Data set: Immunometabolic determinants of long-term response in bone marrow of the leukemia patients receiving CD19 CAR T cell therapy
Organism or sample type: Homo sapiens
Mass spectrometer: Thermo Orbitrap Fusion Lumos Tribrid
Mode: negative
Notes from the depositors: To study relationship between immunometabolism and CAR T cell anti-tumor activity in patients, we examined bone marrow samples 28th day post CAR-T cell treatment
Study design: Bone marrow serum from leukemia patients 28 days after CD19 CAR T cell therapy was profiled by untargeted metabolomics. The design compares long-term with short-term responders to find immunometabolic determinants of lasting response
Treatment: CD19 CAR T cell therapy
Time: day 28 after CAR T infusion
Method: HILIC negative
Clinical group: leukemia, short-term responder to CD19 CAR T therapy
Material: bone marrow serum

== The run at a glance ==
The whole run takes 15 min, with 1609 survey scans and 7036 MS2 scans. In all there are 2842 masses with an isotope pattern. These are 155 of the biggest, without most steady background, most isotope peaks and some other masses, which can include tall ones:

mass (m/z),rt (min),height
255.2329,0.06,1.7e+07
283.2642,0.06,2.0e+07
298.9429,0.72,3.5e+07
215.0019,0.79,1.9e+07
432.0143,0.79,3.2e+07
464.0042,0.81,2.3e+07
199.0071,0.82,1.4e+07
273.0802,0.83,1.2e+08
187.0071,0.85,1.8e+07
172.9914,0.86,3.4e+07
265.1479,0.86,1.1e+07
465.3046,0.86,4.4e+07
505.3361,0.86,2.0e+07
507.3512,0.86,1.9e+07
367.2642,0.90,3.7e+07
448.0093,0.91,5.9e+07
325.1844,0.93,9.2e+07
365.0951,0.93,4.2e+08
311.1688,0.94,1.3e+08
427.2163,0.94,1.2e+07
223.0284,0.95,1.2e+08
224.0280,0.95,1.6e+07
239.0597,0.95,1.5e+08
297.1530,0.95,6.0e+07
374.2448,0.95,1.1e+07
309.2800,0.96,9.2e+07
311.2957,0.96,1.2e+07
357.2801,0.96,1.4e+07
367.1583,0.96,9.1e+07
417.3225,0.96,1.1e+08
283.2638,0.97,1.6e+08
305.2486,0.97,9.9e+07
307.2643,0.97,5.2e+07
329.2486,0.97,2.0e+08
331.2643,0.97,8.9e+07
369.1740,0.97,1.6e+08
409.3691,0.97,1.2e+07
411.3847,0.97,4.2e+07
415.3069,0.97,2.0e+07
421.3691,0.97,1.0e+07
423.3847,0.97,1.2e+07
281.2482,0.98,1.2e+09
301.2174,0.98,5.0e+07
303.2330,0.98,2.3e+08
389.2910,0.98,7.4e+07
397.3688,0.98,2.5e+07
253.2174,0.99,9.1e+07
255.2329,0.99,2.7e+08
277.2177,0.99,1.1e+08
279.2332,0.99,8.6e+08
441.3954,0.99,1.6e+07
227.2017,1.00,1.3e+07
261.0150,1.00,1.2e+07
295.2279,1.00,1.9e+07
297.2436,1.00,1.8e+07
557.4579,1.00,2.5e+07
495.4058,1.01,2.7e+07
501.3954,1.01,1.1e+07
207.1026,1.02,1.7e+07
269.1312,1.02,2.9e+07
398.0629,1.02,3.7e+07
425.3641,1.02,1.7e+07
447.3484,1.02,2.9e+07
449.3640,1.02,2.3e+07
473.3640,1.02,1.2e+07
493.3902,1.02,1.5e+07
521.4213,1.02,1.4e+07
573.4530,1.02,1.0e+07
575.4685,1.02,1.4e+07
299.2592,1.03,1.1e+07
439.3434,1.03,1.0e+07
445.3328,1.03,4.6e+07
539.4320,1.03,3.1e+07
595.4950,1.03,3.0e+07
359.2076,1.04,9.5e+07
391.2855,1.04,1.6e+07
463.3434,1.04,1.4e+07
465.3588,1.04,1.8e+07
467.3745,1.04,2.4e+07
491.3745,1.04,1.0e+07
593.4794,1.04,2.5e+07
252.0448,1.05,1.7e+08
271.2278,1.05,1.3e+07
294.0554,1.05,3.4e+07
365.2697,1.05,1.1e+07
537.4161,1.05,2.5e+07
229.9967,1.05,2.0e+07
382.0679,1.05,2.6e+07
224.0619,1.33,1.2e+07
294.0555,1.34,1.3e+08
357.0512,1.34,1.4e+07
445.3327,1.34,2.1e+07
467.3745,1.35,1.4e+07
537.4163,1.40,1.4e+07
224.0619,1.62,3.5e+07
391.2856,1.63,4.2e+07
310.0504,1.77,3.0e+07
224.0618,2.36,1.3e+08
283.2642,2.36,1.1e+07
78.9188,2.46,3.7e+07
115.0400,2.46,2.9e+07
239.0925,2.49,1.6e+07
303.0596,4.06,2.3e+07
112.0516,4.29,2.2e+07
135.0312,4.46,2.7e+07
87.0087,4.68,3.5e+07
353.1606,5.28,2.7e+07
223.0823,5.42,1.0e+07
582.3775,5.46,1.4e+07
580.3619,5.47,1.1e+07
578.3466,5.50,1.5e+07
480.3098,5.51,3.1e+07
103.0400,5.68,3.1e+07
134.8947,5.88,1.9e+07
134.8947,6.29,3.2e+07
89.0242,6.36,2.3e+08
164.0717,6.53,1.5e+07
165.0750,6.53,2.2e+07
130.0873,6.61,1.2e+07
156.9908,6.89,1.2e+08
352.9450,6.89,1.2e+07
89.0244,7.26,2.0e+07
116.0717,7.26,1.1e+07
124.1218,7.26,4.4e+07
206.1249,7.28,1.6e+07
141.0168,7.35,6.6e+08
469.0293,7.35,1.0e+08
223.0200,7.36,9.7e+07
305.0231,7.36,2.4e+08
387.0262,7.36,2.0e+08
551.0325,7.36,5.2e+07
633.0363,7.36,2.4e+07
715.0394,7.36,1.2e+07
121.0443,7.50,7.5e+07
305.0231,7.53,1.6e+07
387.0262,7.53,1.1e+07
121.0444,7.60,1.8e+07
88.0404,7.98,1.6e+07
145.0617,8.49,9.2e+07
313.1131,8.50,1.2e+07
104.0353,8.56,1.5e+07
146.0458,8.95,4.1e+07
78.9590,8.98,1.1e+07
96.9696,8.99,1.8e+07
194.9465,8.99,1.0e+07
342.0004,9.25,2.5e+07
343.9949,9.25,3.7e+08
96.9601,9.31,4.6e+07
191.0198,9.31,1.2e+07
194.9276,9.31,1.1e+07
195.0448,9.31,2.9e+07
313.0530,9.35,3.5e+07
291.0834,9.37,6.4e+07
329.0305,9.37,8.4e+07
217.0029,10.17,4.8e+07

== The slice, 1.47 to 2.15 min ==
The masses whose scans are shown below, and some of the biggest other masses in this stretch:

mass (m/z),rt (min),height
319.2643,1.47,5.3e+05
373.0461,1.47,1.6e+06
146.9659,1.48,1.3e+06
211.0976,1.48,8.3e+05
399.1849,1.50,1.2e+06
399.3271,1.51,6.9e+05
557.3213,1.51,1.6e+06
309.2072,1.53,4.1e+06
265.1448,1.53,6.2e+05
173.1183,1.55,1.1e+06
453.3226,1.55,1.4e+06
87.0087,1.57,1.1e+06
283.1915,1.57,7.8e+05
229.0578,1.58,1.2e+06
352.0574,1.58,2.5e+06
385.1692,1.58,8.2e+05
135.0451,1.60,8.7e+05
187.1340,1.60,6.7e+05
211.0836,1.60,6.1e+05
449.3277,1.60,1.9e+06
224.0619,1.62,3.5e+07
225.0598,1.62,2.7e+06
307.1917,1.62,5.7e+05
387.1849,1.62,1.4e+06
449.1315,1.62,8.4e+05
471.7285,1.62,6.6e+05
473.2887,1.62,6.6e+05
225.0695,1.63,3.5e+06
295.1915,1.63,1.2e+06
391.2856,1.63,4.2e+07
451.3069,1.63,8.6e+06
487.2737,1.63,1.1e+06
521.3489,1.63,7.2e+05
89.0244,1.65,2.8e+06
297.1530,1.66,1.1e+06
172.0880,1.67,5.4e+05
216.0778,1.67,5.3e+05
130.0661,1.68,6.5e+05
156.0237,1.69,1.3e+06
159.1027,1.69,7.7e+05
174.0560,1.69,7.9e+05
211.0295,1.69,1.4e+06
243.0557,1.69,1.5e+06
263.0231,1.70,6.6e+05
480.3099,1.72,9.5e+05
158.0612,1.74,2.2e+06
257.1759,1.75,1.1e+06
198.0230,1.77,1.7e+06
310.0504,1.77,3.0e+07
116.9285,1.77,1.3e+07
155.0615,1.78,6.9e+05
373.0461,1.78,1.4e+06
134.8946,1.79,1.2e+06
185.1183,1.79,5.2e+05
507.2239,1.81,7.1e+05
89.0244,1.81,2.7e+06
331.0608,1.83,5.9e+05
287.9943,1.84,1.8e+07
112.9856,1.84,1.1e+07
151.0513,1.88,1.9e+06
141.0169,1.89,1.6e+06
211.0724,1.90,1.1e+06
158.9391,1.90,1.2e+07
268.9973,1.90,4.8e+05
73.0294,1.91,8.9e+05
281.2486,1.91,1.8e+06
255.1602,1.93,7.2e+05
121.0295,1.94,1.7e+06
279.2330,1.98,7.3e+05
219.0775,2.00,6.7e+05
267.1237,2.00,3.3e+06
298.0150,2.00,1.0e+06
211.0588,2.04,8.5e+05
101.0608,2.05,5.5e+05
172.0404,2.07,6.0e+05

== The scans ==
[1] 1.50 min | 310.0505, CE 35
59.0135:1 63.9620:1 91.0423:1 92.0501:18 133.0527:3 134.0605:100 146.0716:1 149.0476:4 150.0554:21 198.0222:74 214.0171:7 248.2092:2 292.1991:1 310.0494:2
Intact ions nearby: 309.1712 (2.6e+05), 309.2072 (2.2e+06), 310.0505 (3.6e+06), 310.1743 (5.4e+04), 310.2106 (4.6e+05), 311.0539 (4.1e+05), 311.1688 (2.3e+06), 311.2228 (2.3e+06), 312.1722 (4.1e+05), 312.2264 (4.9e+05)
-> Likely formula C12H13N3O5S ([M-H]-, ion C12H12N3O5S-). Likely class: Benzene and substituted derivatives.
Structure candidates for C12H13N3O5S [M-H]-, most likely first: 32% N4-acetyl-5-hydroxysulfamethoxazole*, CC(=O)Nc1ccc(S(=O)(=O)Nc2cc(CO)on2)cc1 | 3% COc1cc(NS(=O)(=O)c2ccc(NC(C)=O)cc2)no1 (in silico) | 65% not listed
Peak assignments: m/z 92.0501 C6H6N- | m/z 134.0605 C8H8NO- | m/z 150.0554 C8H8NO2- | m/z 198.0222 C8H8NO3S- | m/z 214.0171 C8H8NO4S- loss of C4H4N2O | m/z 310.0494 C12H12N3O5S- (precursor)

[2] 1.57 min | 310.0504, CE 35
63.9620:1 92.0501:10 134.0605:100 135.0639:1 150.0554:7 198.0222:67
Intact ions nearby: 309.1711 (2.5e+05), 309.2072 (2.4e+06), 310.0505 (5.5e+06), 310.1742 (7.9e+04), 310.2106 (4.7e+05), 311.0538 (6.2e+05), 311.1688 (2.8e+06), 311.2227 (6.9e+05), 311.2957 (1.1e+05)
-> Likely formula C12H13N3O5S ([M-H]-, ion C12H12N3O5S-). Likely class: Benzene and substituted derivatives.
Structure candidates for C12H13N3O5S [M-H]-, most likely first: 32% N4-acetyl-5-hydroxysulfamethoxazole*, CC(=O)Nc1ccc(S(=O)(=O)Nc2cc(CO)on2)cc1 | 3% COc1cc(NS(=O)(=O)c2ccc(NC(C)=O)cc2)no1 (in silico) | 65% not listed
Peak assignments: m/z 92.0501 C6H6N- | m/z 134.0605 C8H8NO- | m/z 150.0554 C8H8NO2- | m/z 198.0222 C8H8NO3S-

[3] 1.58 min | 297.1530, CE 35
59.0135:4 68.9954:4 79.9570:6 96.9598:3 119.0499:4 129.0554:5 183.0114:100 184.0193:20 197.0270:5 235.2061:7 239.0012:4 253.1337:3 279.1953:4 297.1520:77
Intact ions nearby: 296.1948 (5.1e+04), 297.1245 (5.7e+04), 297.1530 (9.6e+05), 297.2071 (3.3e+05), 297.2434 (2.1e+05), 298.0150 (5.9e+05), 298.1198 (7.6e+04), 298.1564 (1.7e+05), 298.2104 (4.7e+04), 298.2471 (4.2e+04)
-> Likely formula C16H26O3S ([M-H]-, ion C16H25O3S-). Likely class: Benzene and substituted derivatives.
Structure candidates for C16H26O3S [M-H]-, most likely first: 11% 4-decan-3-ylbenzenesulfonic acid, CCCCCCCC(CC)c1ccc(S(=O)(=O)O)cc1 | 7% 4-decan-2-ylbenzenesulfonic acid, CCCCCCCCC(C)c1ccc(S(=O)(=O)O)cc1 | 5% 4-decylbenzenesulfonic acid, CCCCCCCCCCc1ccc(S(=O)(=O)O)cc1 | 4% 4-decan-5-ylbenzenesulfonic acid, CCCCCC(CCCC)c1ccc(S(=O)(=O)O)cc1 | 4% C10-LAS, CCCCCCC(CCC)c1ccc(S(=O)(=O)O)cc1 | 69% not listed
Peak assignments: m/z 129.0554 C6H9O3- | m/z 183.0114 C8H7O3S- | m/z 184.0193 C8H8O3S-• | m/z 197.0270 C9H9O3S- | m/z 297.1520 C16H25O3S- (precursor)

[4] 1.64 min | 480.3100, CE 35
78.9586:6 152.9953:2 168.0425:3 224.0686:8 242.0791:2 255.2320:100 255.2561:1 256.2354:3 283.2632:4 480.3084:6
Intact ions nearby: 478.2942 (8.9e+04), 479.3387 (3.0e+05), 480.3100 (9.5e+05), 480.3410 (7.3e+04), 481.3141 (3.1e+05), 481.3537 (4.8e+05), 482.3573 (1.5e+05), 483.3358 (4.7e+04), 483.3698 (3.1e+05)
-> Likely formula C23H48NO7P ([M-H]-, ion C23H47NO7P-). Likely class: Glycerophospholipids.
Peak assignments: m/z 78.9586 O3P- | m/z 224.0686 C7H15NO5P- | m/z 255.2320 C16H31O2- | m/z 283.2632 C18H35O2- | m/z 480.3084 C23H47NO7P- (precursor)

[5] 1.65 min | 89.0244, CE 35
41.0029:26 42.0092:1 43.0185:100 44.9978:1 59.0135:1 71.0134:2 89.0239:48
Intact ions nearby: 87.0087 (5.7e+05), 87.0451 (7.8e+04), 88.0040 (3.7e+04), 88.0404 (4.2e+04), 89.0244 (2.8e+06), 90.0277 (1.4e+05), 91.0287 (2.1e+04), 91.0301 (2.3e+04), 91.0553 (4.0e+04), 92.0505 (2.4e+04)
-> Ion formula C3H5O3-; adduct and structure open.
Peak assignments: m/z 41.0029 C2HO- loss of CH4O2 | m/z 43.0185 C2H3O- loss of CH2O2 | m/z 89.0239 C3H5O3- (precursor)

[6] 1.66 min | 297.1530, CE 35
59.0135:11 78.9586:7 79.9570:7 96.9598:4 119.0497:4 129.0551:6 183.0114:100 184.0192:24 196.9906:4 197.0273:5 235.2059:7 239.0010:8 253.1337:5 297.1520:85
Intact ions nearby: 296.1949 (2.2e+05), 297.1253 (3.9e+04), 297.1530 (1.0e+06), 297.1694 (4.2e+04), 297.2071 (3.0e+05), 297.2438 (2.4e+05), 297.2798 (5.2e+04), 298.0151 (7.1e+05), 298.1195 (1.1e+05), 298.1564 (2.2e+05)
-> Likely formula C16H26O3S ([M-H]-, ion C16H25O3S-). Likely class: Benzene and substituted derivatives.
Structure candidates for C16H26O3S [M-H]-, most likely first: 11% 4-decan-3-ylbenzenesulfonic acid, CCCCCCCC(CC)c1ccc(S(=O)(=O)O)cc1 | 7% 4-decan-2-ylbenzenesulfonic acid, CCCCCCCCC(C)c1ccc(S(=O)(=O)O)cc1 | 5% 4-decylbenzenesulfonic acid, CCCCCCCCCCc1ccc(S(=O)(=O)O)cc1 | 4% 4-decan-5-ylbenzenesulfonic acid, CCCCCC(CCCC)c1ccc(S(=O)(=O)O)cc1 | 4% C10-LAS, CCCCCCC(CCC)c1ccc(S(=O)(=O)O)cc1 | 69% not listed
Peak assignments: m/z 59.0135 C2H3O2- | m/z 129.0551 C6H9O3- | m/z 183.0114 C8H7O3S- | m/z 184.0192 C8H8O3S-• | m/z 197.0273 C9H9O3S- | m/z 297.1520 C16H25O3S- (precursor)

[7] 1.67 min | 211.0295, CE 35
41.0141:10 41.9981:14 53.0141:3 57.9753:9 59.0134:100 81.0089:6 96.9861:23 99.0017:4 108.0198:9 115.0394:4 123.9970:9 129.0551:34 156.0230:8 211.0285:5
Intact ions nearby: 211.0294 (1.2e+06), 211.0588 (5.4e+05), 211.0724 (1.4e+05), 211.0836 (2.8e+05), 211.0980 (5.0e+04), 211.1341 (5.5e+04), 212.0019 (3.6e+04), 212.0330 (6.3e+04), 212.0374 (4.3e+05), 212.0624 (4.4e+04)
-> Low-mass fragments fit 129.0551 C6H9O3-, 108.0198 C4H2N3O-, 59.0134 C2H3O2-.

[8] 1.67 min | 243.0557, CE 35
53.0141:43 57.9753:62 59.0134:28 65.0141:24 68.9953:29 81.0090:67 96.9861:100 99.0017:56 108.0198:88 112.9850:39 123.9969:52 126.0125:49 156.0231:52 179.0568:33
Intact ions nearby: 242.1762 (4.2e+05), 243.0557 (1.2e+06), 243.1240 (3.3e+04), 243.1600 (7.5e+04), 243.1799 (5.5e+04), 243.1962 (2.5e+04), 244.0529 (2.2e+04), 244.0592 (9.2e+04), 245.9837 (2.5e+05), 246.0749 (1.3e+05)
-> Likely formula C8H12N4O3S ([M-H]-, ion C8H11N4O3S-).
Peak assignments: m/z 53.0141 C2HN2- | m/z 57.9753 CNS- | m/z 59.0134 C2H3O2- | m/z 65.0141 C3HN2- | m/z 81.0090 C3HN2O- | m/z 96.9861 C3HN2S- | m/z 99.0017 C3H3N2S- | m/z 108.0198 C4H2N3O- | m/z 123.9969 C4H2N3S- | m/z 126.0125 C4H4N3S- | m/z 156.0231 C5H6N3OS- loss of C3H5NO2 | m/z 179.0568 C7H7N4O2- loss of CH4OS

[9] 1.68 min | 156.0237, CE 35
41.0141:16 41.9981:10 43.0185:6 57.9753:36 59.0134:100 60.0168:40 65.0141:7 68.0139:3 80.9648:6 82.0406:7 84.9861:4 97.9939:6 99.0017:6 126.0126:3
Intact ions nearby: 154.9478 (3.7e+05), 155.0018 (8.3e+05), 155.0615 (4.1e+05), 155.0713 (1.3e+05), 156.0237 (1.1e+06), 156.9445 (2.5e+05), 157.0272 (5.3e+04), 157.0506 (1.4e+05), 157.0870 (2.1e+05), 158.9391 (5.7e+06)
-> Comes out with scan 8, whose fragments include this mass, so it may be a piece formed before the scan. From this scan alone: Best ion formula, uncertain: C5H6N3OS-.

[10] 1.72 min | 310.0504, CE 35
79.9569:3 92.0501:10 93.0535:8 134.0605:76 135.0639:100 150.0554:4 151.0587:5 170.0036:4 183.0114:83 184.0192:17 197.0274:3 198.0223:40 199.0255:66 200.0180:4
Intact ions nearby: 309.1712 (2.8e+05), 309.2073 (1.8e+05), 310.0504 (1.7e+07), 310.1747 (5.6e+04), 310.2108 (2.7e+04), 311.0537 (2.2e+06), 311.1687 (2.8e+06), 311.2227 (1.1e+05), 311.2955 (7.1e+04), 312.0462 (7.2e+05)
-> Likely formula C12H13N3O5S ([M-H]-, ion C12H12N3O5S-). Likely class: Benzene and substituted derivatives. This scan alone may not settle the call.
Structure candidates for C12H13N3O5S [M-H]-, most likely first: 32% N4-acetyl-5-hydroxysulfamethoxazole*, CC(=O)Nc1ccc(S(=O)(=O)Nc2cc(CO)on2)cc1 | 3% COc1cc(NS(=O)(=O)c2ccc(NC(C)=O)cc2)no1 (in silico) | 65% not listed
Peak assignments: m/z 92.0501 C6H6N- | m/z 134.0605 C8H8NO- | m/z 150.0554 C8H8NO2- | m/z 151.0587 C9H11S- | m/z 183.0114 C8H7O3S- | m/z 184.0192 C8H8O3S-• | m/z 198.0223 C8H8NO3S-

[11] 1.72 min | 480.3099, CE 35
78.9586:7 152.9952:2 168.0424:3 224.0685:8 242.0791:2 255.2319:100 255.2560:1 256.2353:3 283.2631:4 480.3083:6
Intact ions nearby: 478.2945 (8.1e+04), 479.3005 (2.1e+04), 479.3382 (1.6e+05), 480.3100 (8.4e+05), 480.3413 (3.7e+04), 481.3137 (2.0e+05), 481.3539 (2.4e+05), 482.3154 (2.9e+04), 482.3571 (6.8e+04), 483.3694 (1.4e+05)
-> Likely formula C23H48NO7P ([M-H]-, ion C23H47NO7P-). Likely class: Glycerophospholipids.
Peak assignments: m/z 78.9586 O3P- | m/z 224.0685 C7H15NO5P- | m/z 255.2319 C16H31O2- | m/z 480.3083 C23H47NO7P- (precursor)

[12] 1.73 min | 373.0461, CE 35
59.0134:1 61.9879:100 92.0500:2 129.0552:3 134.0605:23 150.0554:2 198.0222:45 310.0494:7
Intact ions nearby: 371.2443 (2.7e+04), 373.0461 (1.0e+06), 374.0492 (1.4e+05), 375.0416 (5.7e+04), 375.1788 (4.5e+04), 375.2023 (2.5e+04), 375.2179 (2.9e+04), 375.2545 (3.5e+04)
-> This mass peaks at the same time as that of scan 1, and the two masses fit one molecule, C12H13N3O5S, as [M-H]- there and [M+NO3]- here. So this ion is probably C12H13N4O8S-.
Peak assignments: m/z 134.0605 C8H8NO- | m/z 198.0222 C8H8NO3S-

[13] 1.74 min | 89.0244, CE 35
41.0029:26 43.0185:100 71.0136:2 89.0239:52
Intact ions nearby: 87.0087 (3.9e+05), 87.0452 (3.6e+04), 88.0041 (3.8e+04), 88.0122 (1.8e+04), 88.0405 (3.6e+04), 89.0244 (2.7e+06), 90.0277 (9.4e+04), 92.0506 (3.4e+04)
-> Ion formula C3H5O3-; adduct and structure open.
Peak assignments: m/z 41.0029 C2HO- loss of CH4O2 | m/z 43.0185 C2H3O- loss of CH2O2 | m/z 89.0239 C3H5O3- (precursor)

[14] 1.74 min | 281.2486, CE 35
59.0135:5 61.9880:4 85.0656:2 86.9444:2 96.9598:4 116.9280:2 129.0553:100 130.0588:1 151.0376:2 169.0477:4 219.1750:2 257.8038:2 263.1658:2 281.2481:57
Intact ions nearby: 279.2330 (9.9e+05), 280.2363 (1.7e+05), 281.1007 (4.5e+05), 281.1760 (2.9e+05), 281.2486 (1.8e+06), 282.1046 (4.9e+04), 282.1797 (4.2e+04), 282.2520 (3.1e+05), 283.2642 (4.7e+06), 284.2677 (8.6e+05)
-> Best ion formula, uncertain: C18H33O2-. The call may need more than this one scan. Much of the strong signal is not assigned to this ion.

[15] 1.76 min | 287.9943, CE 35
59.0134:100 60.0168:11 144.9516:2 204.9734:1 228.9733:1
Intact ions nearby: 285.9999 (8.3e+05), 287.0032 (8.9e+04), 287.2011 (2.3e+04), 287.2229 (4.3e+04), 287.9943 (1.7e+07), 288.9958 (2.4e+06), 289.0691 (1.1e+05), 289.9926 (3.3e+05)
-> Formula candidates: C8H8N3O5P2- 0.22. Low-mass fragments fit 59.0134 C2H3O2-.

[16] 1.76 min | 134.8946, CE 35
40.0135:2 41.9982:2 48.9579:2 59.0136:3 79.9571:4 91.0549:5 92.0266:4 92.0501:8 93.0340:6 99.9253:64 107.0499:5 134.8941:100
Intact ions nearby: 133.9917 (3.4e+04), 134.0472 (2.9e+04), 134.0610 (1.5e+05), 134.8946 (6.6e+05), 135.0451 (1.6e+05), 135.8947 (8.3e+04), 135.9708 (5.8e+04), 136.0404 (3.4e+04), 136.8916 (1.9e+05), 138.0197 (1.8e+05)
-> Unassigned.

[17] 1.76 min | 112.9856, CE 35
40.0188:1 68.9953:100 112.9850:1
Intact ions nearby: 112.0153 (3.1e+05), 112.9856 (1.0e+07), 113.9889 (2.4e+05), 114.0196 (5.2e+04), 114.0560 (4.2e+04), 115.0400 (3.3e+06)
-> [M-H]- of C2HF3O2, probably Trifluoroacetic acid, O=C(O)C(F)(F)F. Likely class: Carboxylic acids and derivatives.
Structure candidates for C2HF3O2 [M-H]-, most likely first: 76% Trifluoroacetic acid, O=C(O)C(F)(F)F | 24% not listed
Peak assignments: m/z 68.9953 CF3- loss of CO2 | m/z 112.9850 C2F3O2- (precursor)

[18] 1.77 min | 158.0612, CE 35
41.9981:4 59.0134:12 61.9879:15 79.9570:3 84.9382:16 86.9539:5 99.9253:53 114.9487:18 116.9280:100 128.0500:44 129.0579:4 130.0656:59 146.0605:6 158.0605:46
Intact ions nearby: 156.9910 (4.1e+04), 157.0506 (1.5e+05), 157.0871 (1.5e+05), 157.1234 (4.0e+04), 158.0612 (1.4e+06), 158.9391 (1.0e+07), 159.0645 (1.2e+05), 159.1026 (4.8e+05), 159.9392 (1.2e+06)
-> Ion formula C10H8NO-; adduct and structure open. Much of the strong signal is not assigned to this ion.

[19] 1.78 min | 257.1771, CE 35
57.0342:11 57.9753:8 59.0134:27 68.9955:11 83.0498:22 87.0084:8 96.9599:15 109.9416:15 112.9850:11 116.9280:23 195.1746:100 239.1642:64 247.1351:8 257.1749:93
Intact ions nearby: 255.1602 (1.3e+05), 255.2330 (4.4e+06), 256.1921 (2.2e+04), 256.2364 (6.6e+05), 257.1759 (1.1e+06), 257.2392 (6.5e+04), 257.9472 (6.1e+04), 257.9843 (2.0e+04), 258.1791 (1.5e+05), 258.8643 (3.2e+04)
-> Likely the lipid FA 14:1;O2 (C14H26O4, [M-H]-).
Peak assignments: m/z 57.0342 C3H5O- | m/z 59.0134 C2H3O2- | m/z 83.0498 C5H7O- | m/z 87.0084 C3H3O3- | m/z 195.1746 C13H23O- loss of CH2O3 | m/z 239.1642 C14H23O3- loss of H2O | m/z 257.1749 C14H25O4- (precursor)

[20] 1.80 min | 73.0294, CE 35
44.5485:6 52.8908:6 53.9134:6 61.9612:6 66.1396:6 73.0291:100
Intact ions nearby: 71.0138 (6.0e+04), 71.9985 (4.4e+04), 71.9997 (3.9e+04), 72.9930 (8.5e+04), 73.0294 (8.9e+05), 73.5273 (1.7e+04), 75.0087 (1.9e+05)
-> Ion formula C3H5O2-; adduct and structure open. This scan alone may not settle the call.

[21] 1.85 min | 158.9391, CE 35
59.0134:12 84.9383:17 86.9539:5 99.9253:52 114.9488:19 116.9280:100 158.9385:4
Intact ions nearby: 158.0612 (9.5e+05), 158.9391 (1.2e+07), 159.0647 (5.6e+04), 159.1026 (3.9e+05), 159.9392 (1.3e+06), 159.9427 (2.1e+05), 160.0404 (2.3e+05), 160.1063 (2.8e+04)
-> Reads as inorganic or metal-containing ion.

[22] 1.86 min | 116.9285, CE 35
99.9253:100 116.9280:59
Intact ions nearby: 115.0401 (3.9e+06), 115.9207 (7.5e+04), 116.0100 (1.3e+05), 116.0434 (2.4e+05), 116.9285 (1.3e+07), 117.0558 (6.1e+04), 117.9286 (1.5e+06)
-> Reads as inorganic or metal-containing ion. This scan alone may not settle the call.

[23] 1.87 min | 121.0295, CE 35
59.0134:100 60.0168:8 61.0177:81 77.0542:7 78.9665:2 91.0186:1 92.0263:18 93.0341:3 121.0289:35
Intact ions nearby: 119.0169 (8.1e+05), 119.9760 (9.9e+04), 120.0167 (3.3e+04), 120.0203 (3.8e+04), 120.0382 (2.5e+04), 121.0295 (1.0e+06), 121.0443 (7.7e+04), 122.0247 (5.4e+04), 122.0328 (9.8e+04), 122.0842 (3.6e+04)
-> Likely formula C7H6O2 ([M-H]-, ion C7H5O2-).

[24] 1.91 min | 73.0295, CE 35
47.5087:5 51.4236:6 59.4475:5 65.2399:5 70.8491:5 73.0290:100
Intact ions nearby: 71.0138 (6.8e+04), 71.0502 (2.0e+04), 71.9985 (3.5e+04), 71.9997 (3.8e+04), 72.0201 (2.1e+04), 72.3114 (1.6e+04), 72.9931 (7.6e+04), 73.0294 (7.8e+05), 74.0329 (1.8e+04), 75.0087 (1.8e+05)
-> Ion formula C3H5O2-; adduct and structure open. This scan alone may not settle the call.

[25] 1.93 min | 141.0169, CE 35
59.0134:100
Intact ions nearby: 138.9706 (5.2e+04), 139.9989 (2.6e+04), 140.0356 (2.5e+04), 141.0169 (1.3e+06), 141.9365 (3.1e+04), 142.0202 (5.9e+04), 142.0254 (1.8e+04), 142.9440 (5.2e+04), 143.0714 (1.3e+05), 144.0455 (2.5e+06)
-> Ion formula C4H6NaO4-; adduct and structure open. Another ion of the same compound would help confirm this.
Peak assignments: m/z 59.0134 C2H3O2- loss of C2H3NaO2

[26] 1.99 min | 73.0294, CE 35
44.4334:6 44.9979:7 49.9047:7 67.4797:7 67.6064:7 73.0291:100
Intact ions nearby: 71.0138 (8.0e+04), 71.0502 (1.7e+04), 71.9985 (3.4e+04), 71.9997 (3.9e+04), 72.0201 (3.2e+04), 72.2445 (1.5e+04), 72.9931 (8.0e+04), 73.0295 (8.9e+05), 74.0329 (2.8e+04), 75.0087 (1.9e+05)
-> Ion formula C3H5O2-; adduct and structure open. This scan alone may not settle the call.

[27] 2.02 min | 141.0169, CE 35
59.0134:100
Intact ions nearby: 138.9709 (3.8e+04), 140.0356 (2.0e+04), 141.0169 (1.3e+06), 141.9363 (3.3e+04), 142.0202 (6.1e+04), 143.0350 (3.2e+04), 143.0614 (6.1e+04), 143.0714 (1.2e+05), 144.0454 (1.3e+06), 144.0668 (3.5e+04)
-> Ion formula C4H6NaO4-; adduct and structure open. Another ion of the same compound would help confirm this.
Peak assignments: m/z 59.0134 C2H3O2- loss of C2H3NaO2

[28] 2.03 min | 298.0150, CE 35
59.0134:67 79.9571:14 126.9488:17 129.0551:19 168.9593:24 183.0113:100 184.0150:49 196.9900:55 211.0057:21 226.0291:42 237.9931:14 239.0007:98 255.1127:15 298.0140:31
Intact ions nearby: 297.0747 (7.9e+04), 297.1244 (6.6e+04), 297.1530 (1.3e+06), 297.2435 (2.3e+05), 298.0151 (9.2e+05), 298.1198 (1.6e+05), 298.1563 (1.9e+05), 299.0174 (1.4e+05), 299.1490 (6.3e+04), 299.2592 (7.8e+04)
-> Mass differences fit C2H4O2 to 237.9931. Low-mass fragments fit 59.0134 C2H3O2-.

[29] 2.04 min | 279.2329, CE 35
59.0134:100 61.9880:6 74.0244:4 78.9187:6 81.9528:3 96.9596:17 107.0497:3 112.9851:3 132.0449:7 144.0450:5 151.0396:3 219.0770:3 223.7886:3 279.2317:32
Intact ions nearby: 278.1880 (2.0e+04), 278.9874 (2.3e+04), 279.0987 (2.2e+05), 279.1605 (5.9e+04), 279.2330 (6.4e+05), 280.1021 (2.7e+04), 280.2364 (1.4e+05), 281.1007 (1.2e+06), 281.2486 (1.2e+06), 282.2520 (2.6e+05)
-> Likely formula C18H32O2 ([M-H]-, ion C18H31O2-).
Peak assignments: m/z 59.0134 C2H3O2- | m/z 279.2317 C18H31O2- (precursor)

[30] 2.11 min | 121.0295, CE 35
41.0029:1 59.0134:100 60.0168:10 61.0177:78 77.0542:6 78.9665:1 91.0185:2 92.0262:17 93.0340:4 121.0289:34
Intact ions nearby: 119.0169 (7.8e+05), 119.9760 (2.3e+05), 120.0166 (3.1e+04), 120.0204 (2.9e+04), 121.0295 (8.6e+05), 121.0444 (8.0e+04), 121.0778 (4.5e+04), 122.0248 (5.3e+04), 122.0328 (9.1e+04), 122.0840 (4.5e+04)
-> Likely formula C7H6O2 ([M-H]-, ion C7H5O2-).

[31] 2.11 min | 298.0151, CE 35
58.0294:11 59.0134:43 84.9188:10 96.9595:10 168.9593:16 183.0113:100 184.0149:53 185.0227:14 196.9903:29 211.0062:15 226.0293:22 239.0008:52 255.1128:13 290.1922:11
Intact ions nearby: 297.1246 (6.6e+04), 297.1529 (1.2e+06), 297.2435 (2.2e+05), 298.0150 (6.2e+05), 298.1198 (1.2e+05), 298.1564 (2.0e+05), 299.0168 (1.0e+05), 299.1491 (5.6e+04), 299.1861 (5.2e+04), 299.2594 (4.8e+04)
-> Low-mass fragments fit 59.0134 C2H3O2-, 58.0294 C2H4NO-.

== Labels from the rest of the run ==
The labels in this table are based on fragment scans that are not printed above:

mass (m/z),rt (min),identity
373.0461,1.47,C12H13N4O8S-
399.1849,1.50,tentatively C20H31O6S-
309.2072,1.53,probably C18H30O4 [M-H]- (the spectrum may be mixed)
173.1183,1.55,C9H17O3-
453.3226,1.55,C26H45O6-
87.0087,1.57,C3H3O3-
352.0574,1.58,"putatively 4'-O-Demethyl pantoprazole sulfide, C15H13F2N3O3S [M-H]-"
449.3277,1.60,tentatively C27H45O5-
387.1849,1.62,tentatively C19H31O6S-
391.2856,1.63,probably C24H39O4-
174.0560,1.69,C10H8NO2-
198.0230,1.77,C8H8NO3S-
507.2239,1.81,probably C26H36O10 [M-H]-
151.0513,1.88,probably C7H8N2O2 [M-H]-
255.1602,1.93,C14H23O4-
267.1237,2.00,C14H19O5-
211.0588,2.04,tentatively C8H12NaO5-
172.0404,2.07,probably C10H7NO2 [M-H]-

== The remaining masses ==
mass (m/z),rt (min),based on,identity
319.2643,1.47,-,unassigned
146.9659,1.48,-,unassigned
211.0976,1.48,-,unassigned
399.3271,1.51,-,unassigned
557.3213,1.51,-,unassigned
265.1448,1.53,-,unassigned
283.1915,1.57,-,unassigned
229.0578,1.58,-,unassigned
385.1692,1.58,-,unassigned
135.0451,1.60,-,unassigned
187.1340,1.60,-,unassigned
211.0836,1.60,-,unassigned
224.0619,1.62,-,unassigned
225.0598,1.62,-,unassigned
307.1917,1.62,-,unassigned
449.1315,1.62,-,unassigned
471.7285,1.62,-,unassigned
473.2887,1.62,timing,probably [M-H+CH3COONa]- of the molecule that gives 391.2856 (C24H40O4)
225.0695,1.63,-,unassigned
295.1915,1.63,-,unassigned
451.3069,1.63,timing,probably [M+CH3COO]- of the molecule that gives 391.2856 (C24H40O4)
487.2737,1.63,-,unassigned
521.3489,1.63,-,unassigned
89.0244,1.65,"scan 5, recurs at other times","C3H5O3- (perhaps background, or a peak's tail)"
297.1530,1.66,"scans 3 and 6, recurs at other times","probably C16H26O3S [M-H]- (perhaps background, or a peak's tail)"
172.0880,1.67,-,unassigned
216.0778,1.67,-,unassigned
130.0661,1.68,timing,probably an in-source fragment of the molecule that gives 158.0612 (C10H8NO-)
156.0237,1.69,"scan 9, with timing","C5H6N3OS-, probably an in-source fragment of the molecule that gives 243.0557 (C8H12N4O3S)"
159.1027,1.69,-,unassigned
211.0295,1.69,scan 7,unassigned
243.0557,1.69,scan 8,probably C8H12N4O3S [M-H]-
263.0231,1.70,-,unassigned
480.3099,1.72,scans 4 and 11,probably C23H48NO7P [M-H]-
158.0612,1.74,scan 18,probably C10H8NO- (the spectrum may be mixed)
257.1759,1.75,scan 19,"likely FA 14:1;O2, C14H26O4 [M-H]-"
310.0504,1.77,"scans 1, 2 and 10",probably C12H13N3O5S [M-H]-
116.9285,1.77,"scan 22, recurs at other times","probably an inorganic or metal-containing ion (perhaps background, or a peak's tail)"
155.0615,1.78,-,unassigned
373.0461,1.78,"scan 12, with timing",probably [M+NO3]- of the molecule that gives 310.0504 (C12H13N3O5S)
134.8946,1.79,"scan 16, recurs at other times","unassigned (perhaps background, or a peak's tail)"
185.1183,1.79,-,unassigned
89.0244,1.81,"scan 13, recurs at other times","C3H5O3- (perhaps background, or a peak's tail)"
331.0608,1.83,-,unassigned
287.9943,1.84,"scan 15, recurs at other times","unassigned (perhaps background, or a peak's tail)"
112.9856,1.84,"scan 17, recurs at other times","likely Trifluoroacetic acid, C2HF3O2 [M-H]-, usually a lab contaminant (perhaps background, or a peak's tail)"
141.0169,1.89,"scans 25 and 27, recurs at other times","probably C4H6NaO4- (perhaps background, or a peak's tail)"
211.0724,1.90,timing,probably [M+CH3COO]- of the molecule that gives 151.0513 (C7H8N2O2)
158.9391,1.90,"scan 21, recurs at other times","probably an inorganic or metal-containing ion (perhaps background, or a peak's tail)"
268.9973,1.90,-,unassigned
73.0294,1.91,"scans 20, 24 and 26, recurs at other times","probably C3H5O2- (perhaps background, or a peak's tail)"
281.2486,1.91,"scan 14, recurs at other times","tentatively C18H33O2- (the spectrum may be mixed) (perhaps background, or a peak's tail)"
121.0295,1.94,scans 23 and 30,probably C7H6O2 [M-H]-
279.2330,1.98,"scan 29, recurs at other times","probably C18H32O2 [M-H]- (perhaps background, or a peak's tail)"
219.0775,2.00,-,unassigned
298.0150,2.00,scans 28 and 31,unassigned
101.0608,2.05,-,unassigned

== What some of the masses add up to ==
- At 1.63 min, 3 masses probably come from one molecule, C24H40O4: 391.2856 [M-H]-, 451.3069 [M+CH3COO]- and 473.2887 [M-H+CH3COONa]-.
- At 1.69 min, 2 masses probably come from one molecule, C8H12N4O3S: 243.0557 [M-H]- and 156.0237 fragment.
- At 1.77 min, 2 masses probably come from one molecule, C12H13N3O5S: 310.0504 [M-H]- and 373.0461 [M+NO3]-.
- At 1.88 min, 2 masses probably come from one molecule, C7H8N2O2: 151.0513 [M-H]- and 211.0724 [M+CH3COO]-.